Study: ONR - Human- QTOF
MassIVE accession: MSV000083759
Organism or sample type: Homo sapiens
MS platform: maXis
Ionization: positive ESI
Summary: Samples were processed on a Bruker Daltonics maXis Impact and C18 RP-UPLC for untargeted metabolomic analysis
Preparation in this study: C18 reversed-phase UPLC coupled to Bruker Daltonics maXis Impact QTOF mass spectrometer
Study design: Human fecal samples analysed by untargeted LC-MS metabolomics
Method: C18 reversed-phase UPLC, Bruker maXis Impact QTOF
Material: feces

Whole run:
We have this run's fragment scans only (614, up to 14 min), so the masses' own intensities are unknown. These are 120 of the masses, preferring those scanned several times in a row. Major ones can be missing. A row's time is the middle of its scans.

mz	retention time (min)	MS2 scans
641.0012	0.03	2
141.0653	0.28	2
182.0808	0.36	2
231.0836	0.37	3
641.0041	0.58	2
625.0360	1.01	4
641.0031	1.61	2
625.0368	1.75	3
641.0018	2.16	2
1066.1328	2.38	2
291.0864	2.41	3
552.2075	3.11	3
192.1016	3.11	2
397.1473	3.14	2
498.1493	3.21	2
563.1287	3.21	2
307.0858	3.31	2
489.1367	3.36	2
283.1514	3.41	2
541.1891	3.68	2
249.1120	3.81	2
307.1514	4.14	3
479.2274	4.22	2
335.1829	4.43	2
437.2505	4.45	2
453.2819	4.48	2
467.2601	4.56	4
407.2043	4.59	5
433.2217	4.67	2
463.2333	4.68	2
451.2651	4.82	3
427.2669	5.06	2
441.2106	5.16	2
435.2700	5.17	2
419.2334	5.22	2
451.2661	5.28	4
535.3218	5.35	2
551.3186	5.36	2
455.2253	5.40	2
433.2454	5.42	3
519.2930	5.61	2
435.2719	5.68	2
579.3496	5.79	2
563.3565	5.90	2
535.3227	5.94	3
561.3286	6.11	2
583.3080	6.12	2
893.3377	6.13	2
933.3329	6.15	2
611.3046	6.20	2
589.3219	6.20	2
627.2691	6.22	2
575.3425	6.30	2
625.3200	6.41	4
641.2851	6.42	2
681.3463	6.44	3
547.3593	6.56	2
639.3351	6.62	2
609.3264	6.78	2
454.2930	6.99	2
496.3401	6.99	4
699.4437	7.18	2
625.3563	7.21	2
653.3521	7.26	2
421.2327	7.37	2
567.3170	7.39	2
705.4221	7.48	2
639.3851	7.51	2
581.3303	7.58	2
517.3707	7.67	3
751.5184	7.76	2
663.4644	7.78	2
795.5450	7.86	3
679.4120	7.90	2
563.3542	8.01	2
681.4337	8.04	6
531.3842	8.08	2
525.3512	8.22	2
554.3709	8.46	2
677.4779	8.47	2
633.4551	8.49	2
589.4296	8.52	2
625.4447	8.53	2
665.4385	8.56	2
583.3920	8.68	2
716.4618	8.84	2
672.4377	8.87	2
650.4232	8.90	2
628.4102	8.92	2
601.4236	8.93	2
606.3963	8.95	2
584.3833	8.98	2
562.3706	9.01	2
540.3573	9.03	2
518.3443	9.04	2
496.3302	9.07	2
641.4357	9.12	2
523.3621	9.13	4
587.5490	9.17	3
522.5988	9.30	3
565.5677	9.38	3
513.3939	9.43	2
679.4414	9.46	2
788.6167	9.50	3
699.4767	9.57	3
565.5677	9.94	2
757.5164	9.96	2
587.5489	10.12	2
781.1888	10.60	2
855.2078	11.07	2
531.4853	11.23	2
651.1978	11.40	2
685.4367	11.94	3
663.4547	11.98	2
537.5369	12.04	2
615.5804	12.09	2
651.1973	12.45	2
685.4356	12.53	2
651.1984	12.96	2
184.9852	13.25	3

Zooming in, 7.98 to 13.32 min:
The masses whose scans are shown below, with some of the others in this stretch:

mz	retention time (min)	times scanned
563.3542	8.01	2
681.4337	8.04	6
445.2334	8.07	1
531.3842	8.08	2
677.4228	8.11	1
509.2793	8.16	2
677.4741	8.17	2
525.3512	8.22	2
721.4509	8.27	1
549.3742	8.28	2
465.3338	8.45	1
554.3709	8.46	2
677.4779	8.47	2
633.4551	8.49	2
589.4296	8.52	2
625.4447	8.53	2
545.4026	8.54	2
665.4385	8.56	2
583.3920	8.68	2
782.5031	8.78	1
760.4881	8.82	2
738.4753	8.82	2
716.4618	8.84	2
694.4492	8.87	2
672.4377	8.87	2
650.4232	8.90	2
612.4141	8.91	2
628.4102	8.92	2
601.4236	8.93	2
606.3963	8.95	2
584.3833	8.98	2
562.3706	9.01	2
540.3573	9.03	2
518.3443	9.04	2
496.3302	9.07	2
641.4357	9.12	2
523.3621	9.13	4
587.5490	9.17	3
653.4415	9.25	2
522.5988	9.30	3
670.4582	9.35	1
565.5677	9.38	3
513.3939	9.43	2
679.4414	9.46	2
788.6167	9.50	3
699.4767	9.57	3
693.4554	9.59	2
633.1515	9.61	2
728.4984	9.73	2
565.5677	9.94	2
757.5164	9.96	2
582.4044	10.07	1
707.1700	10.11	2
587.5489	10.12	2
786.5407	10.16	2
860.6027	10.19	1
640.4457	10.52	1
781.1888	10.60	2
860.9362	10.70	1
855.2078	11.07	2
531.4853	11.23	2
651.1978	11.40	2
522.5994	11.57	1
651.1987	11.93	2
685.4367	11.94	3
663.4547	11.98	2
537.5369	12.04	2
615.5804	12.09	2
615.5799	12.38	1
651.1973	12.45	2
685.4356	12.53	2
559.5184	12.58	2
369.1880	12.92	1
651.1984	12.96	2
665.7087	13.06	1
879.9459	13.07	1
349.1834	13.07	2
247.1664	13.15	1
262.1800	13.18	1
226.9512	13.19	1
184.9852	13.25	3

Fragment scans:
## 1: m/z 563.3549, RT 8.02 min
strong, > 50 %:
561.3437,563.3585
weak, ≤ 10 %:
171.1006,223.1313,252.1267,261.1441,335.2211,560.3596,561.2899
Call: Tentative composition C30H52NaO8+. This scan alone may not settle the call.

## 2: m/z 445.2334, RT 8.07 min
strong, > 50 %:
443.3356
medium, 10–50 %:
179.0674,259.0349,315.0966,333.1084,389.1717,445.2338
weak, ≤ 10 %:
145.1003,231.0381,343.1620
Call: Tentative composition C20H39NaO7P+.

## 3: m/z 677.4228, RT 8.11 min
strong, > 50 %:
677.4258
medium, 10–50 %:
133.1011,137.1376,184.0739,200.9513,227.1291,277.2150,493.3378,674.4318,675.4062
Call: By mass alone: 133.1011 C10H13+. No confident formula. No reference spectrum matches.

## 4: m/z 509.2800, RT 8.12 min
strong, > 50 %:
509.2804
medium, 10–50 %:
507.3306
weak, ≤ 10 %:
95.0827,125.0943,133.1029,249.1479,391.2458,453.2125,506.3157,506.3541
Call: Tentative composition C29H43NaO4P+. This ion alone may not settle the call.

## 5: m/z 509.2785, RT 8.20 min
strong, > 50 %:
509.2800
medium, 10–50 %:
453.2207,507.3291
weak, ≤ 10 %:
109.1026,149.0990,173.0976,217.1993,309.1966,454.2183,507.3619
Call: Tentative composition C29H43NaO4P+. This ion alone may not settle the call.

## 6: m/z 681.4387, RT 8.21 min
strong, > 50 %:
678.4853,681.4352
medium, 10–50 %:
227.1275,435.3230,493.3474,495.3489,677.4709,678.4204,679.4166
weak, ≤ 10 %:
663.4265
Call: Tentative composition C39H62NaO8+. This scan alone may not settle the call.

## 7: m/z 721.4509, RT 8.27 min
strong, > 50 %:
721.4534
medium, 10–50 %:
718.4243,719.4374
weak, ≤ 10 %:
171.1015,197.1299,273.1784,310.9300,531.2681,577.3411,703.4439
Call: No confident formula. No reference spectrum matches.

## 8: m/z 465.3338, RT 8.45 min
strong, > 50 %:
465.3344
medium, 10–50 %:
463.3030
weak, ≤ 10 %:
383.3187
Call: Ion formula C29H46NaO3+; adduct and structure open. This ion alone may not settle the call.

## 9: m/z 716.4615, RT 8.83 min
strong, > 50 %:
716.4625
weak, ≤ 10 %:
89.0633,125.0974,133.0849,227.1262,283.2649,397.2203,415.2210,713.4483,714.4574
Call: Tentative composition C34H70NO12S+. This scan alone may not settle the call. Estimated probability 0.80.
Peak assignments:
125.0974 C8H13O+
133.0849 C6H13O3+
227.1262 C12H19O4+
283.2649 C18H35O2+
716.4625 precursor

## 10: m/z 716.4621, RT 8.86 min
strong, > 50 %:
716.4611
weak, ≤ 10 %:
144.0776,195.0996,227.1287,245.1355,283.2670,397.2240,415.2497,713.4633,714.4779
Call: Tentative composition C34H70NO12S+. This scan alone may not settle the call. Estimated probability 0.77.
Peak assignments:
227.1287 C12H19O4+
245.1355 C16H21S+
397.2240 C18H37O7S+
716.4611 precursor

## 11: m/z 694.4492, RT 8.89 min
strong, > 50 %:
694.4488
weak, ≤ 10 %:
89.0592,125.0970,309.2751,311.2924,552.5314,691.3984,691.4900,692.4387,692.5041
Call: By mass alone: 125.0970 C8H13O+, 89.0592 C4H9O2+. No confident formula. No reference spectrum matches.

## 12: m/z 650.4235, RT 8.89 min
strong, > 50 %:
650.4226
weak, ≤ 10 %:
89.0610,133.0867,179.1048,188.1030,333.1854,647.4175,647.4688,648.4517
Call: By mass alone: 133.0867 C6H13O3+, 89.0610 C4H9O2+. No confident formula. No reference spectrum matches.

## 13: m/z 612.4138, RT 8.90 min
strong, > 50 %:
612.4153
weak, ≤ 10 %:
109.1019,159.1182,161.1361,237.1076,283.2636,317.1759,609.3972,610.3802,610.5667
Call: By mass alone: 159.1182 C12H15+, 109.1019 C8H13+. No confident formula. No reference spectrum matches.

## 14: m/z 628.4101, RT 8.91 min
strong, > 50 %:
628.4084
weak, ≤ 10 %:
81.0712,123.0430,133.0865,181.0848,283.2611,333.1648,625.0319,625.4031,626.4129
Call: Tentative composition C30H62NO10S+. This scan alone may not settle the call.

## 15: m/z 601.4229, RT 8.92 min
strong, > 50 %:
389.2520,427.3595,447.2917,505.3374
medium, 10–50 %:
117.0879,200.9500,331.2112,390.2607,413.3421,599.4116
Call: No confident formula. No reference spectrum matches.

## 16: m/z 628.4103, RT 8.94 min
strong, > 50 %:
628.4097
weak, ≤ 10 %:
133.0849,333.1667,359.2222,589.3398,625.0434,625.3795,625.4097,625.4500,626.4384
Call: Tentative composition C30H62NO10S+. This scan alone may not settle the call.

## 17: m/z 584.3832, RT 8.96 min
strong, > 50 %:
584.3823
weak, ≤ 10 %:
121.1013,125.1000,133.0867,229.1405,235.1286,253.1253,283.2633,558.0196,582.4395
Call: By mass alone: 133.0867 C6H13O3+, 121.1013 C9H13+. No confident formula. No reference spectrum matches.

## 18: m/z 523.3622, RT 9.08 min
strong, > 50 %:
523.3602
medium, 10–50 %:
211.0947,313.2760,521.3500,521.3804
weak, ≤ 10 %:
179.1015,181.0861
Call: Tentative composition C28H52NaO7+. This scan alone may not settle the call. Estimated probability 0.79.
Peak assignments:
181.0861 C10H13O3+
211.0947 C9H16NaO4+
313.2760 C19H37O3+
523.3602 precursor

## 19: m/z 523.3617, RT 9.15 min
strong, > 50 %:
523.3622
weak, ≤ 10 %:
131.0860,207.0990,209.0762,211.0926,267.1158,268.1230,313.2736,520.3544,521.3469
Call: Tentative composition C28H52NaO7+.

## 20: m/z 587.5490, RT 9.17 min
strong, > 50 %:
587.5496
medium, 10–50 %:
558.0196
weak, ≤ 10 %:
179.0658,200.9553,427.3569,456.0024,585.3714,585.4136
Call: Ion formula C36H72N2NaO2+; adduct and structure open. This ion alone may not settle the call.

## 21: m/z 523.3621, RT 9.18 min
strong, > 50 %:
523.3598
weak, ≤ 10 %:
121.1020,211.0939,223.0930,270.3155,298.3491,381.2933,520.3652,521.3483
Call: Tentative composition C28H52NaO7+. This scan alone may not settle the call.

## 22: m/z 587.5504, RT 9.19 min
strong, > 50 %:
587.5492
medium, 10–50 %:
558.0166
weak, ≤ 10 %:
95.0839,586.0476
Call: Ion formula C36H72N2NaO2+; adduct and structure open. This ion alone may not settle the call.

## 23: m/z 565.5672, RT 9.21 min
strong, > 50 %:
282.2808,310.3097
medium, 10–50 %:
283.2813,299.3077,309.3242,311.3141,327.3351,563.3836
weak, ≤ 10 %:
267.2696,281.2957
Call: [M+H]+ of C36H72N2O2; probably N-[2-(hexadecanoylamino)ethyl]octadecanamide, CCCCCCCCCCCCCCCCCC(=O)NCCNC(=O)CCCCCCCCCCCCCCC or a near isomer. Estimated probability 0.73. Class: Fatty Acyls.
Peak assignments:
267.2696 C18H35O+
281.2957 C18H37N2+
282.2808 C18H36NO+
299.3077 C18H39N2O+
309.3242 C20H41N2+
310.3097 C20H40NO+
327.3351 C20H43N2O+

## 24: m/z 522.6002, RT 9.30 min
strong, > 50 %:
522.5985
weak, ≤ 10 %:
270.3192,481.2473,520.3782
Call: Tentative composition C36H76N+. This scan alone may not settle the call.

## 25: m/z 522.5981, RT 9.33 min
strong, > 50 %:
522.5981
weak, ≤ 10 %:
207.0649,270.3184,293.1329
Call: Ion formula C36H76N+; adduct and structure open. This scan alone may not settle the call.

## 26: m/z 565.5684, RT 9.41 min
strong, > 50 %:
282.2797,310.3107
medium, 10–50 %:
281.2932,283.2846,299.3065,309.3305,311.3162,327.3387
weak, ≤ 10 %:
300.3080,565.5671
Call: [M+H]+ of C36H72N2O2; probably N-[2-(hexadecanoylamino)ethyl]octadecanamide, CCCCCCCCCCCCCCCCCC(=O)NCCNC(=O)CCCCCCCCCCCCCCC or a near isomer. Estimated probability 0.73.
Peak assignments:
281.2932 C18H37N2+
282.2797 C18H36NO+
299.3065 C18H39N2O+
310.3107 C20H40NO+
327.3387 C20H43N2O+
565.5671 precursor

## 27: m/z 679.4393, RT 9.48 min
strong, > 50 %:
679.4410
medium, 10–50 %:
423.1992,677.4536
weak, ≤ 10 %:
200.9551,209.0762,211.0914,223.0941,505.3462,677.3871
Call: Ion formula C36H64NaO10+; adduct and structure open. This scan alone may not settle the call.

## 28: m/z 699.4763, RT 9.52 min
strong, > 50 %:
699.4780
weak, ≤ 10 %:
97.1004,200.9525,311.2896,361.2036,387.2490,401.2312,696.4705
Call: Tentative composition C40H68NaO8+. This scan alone may not settle the call. Estimated probability 0.69.
Peak assignments:
97.1004 C7H13+
361.2036 C21H29O5+
387.2490 C22H36NaO4+
699.4780 precursor

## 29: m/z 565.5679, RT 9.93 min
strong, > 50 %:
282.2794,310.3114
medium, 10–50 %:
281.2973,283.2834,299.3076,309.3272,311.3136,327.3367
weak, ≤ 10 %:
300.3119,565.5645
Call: [M+H]+ of C36H72N2O2; probably N-[2-(hexadecanoylamino)ethyl]octadecanamide, CCCCCCCCCCCCCCCCCC(=O)NCCNC(=O)CCCCCCCCCCCCCCC or a near isomer. Estimated probability 0.73.
Peak assignments:
281.2973 C18H37N2+
282.2794 C18H36NO+
299.3076 C18H39N2O+
309.3272 C20H41N2+
310.3114 C20H40NO+
327.3367 C20H43N2O+
565.5645 precursor

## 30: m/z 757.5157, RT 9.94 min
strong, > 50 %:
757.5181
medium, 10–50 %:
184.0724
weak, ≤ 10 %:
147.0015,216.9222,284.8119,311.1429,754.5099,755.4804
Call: Tentative composition C40H74N2O9P+. Estimated probability 0.59.
Peak assignments:
184.0724 C5H15NO4P+
757.5181 precursor
Candidates for C40H73N2O9P [M+H]+, with the chance of each:
SM(d17:2(4E,8Z)/5-iso PGF2VI), CCCCCCCCC=CCCC=CC(O)C(COP(=O)([O-])OCC[N+](C)(C)C)NC(=O)CC=CCC1C(O)CC(O)C1C=CC(O)CCCCC: 0.11
something else: 0.89

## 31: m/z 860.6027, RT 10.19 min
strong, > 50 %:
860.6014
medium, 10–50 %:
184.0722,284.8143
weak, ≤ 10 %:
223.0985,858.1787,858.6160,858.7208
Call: Likely formula C46H86NO11P ([M+H]+, ion C46H87NO11P+). Estimated probability 0.72.
Peak assignments:
184.0722 C5H15NO4P+
860.6014 precursor
Candidates for C46H86NO11P [M+H]+, with the chance of each:
CCCCCCCCCCCCCCCCCC(=O)OCC(COP(=O)([O-])OCC[N+](C)(C)C)OC(=O)CCCC=CCC1C(O)CC(O)C1C=CC(O)CCCCC: 0.11
something else: 0.89

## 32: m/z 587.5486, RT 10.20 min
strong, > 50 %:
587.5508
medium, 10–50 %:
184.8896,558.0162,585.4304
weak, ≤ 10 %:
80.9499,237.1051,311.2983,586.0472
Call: Ion formula C36H72N2NaO2+; adduct and structure open. This ion alone may not settle the call.

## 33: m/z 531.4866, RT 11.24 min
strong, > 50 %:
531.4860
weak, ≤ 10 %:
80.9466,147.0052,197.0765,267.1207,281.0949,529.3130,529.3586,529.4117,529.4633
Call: Ion formula C32H64N2NaO2+; adduct and structure open. This ion alone may not settle the call.

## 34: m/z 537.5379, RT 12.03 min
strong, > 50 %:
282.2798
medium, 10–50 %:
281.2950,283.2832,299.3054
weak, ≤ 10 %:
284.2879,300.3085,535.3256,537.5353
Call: Tentatively N-[2-(hexadecanoylamino)ethyl]hexadecanamide, CCCCCCCCCCCCCCCC(=O)NCCNC(=O)CCCCCCCCCCCCCCC or a related isomer (C34H68N2O2, [M+H]+). Estimated probability 0.68. Class: Fatty Acyls.
Peak assignments:
281.2950 C18H37N2+
282.2798 C18H36NO+
299.3054 C18H39N2O+
537.5353 precursor

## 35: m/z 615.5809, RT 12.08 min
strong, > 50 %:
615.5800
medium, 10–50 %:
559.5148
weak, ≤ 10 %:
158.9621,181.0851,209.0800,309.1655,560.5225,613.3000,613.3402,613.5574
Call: Reads as inorganic or metal-containing ion. This scan alone may not settle the call. Estimated probability 0.78.

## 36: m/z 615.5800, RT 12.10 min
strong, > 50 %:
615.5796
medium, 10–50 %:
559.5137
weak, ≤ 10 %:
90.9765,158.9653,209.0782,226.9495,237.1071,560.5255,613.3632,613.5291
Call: Ion formula C38H76N2NaO2+; adduct and structure open. This ion alone may not settle the call.

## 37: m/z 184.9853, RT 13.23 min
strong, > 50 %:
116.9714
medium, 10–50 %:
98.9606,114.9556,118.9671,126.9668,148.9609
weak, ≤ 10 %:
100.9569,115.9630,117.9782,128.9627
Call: Reads as inorganic or metal-containing ion. Estimated probability 0.80.

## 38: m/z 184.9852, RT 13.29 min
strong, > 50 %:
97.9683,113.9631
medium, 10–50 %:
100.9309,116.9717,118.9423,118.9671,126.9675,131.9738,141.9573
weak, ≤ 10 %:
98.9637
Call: Reads as inorganic or metal-containing ion. Estimated probability 0.80.

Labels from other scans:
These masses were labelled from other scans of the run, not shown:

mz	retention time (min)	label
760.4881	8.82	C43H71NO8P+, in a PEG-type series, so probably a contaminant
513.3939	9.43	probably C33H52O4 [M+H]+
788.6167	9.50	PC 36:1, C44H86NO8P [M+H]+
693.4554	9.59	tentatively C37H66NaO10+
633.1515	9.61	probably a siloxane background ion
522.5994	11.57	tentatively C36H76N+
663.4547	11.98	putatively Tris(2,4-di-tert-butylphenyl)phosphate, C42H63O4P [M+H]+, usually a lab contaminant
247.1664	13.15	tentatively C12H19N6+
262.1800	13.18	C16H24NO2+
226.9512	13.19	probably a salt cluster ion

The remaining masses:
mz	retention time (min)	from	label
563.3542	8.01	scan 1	tentatively C30H52NaO8+
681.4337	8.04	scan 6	tentatively C39H62NaO8+
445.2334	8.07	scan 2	tentatively C20H39NaO7P+
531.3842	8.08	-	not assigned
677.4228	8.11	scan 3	not assigned
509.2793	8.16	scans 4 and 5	tentatively C29H43NaO4P+
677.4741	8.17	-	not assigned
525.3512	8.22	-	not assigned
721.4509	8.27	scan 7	not assigned
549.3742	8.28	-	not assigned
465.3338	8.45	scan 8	probably C29H46NaO3+
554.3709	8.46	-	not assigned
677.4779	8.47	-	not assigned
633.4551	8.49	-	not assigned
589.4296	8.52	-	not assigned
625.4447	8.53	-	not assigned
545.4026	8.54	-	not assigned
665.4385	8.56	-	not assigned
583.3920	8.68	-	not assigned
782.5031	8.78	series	likely a PEG-type polymer or detergent, in a series 44.026 Da apart in neutral mass
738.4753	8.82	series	likely a PEG-type polymer or detergent, in a series 44.026 Da apart in neutral mass
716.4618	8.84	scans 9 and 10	tentatively C34H70NO12S+, in a PEG-type series, so probably a contaminant
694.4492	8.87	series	likely a PEG-type polymer or detergent, in a series 44.026 Da apart in neutral mass
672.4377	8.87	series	likely a PEG-type polymer or detergent, in a series 44.026 Da apart in neutral mass
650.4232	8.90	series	likely a PEG-type polymer or detergent, in a series 44.026 Da apart in neutral mass
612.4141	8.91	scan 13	not assigned
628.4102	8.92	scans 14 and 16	tentatively C30H62NO10S+, in a PEG-type series, so probably a contaminant
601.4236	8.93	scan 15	not assigned
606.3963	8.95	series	likely a PEG-type polymer or detergent, in a series 44.026 Da apart in neutral mass
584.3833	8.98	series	likely a PEG-type polymer or detergent, in a series 44.026 Da apart in neutral mass
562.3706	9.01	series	likely a PEG-type polymer or detergent, in a series 44.026 Da apart in neutral mass
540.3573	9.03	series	likely a PEG-type polymer or detergent, in a series 44.026 Da apart in neutral mass
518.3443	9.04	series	likely a PEG-type polymer or detergent, in a series 44.026 Da apart in neutral mass
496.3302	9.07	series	likely a PEG-type polymer or detergent, in a series 44.026 Da apart in neutral mass
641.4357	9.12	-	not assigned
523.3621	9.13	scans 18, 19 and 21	tentatively C28H52NaO7+
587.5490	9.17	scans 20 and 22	probably C36H72N2NaO2+
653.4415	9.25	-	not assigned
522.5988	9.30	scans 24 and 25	tentatively C36H76N+
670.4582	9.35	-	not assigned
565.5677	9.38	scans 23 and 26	likely N-[2-(hexadecanoylamino)ethyl]octadecanamide or an isomer, C36H72N2O2 [M+H]+, usually a lab contaminant
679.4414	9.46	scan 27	probably C36H64NaO10+
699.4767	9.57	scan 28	tentatively C40H68NaO8+
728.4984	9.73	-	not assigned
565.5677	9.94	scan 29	likely N-[2-(hexadecanoylamino)ethyl]octadecanamide or an isomer, C36H72N2O2 [M+H]+, usually a lab contaminant
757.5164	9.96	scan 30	tentatively C40H74N2O9P+
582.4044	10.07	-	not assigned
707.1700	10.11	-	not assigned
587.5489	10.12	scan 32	probably C36H72N2NaO2+
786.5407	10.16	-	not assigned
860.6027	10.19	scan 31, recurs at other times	probably C46H86NO11P [M+H]+ (perhaps background, or a peak's tail)
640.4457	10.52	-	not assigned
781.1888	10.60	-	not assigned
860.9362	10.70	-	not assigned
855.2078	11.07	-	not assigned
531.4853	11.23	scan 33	probably C32H64N2NaO2+
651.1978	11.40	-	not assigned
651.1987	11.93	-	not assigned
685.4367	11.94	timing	probably [M+Na]+ of the molecule that gives 663.4547 (putatively Tris(2,4-di-tert-butylphenyl)phosphate), usually a lab contaminant
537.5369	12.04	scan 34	tentatively N-[2-(hexadecanoylamino)ethyl]hexadecanamide or an isomer, C34H68N2O2 [M+H]+, usually a lab contaminant
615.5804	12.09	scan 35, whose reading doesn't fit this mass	not assigned
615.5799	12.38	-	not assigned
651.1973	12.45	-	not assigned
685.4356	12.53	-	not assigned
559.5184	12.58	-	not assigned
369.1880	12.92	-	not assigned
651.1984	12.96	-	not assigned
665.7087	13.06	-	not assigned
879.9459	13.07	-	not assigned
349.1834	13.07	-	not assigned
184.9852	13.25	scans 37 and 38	probably an inorganic or metal-containing ion

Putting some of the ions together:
- At 11.98 min, 2 masses probably come from one molecule, putatively Tris(2,4-di-tert-butylphenyl)phosphate (C42H63O4P), usually a lab contaminant: 663.4547 [M+H]+ and 685.4367 [M+Na]+.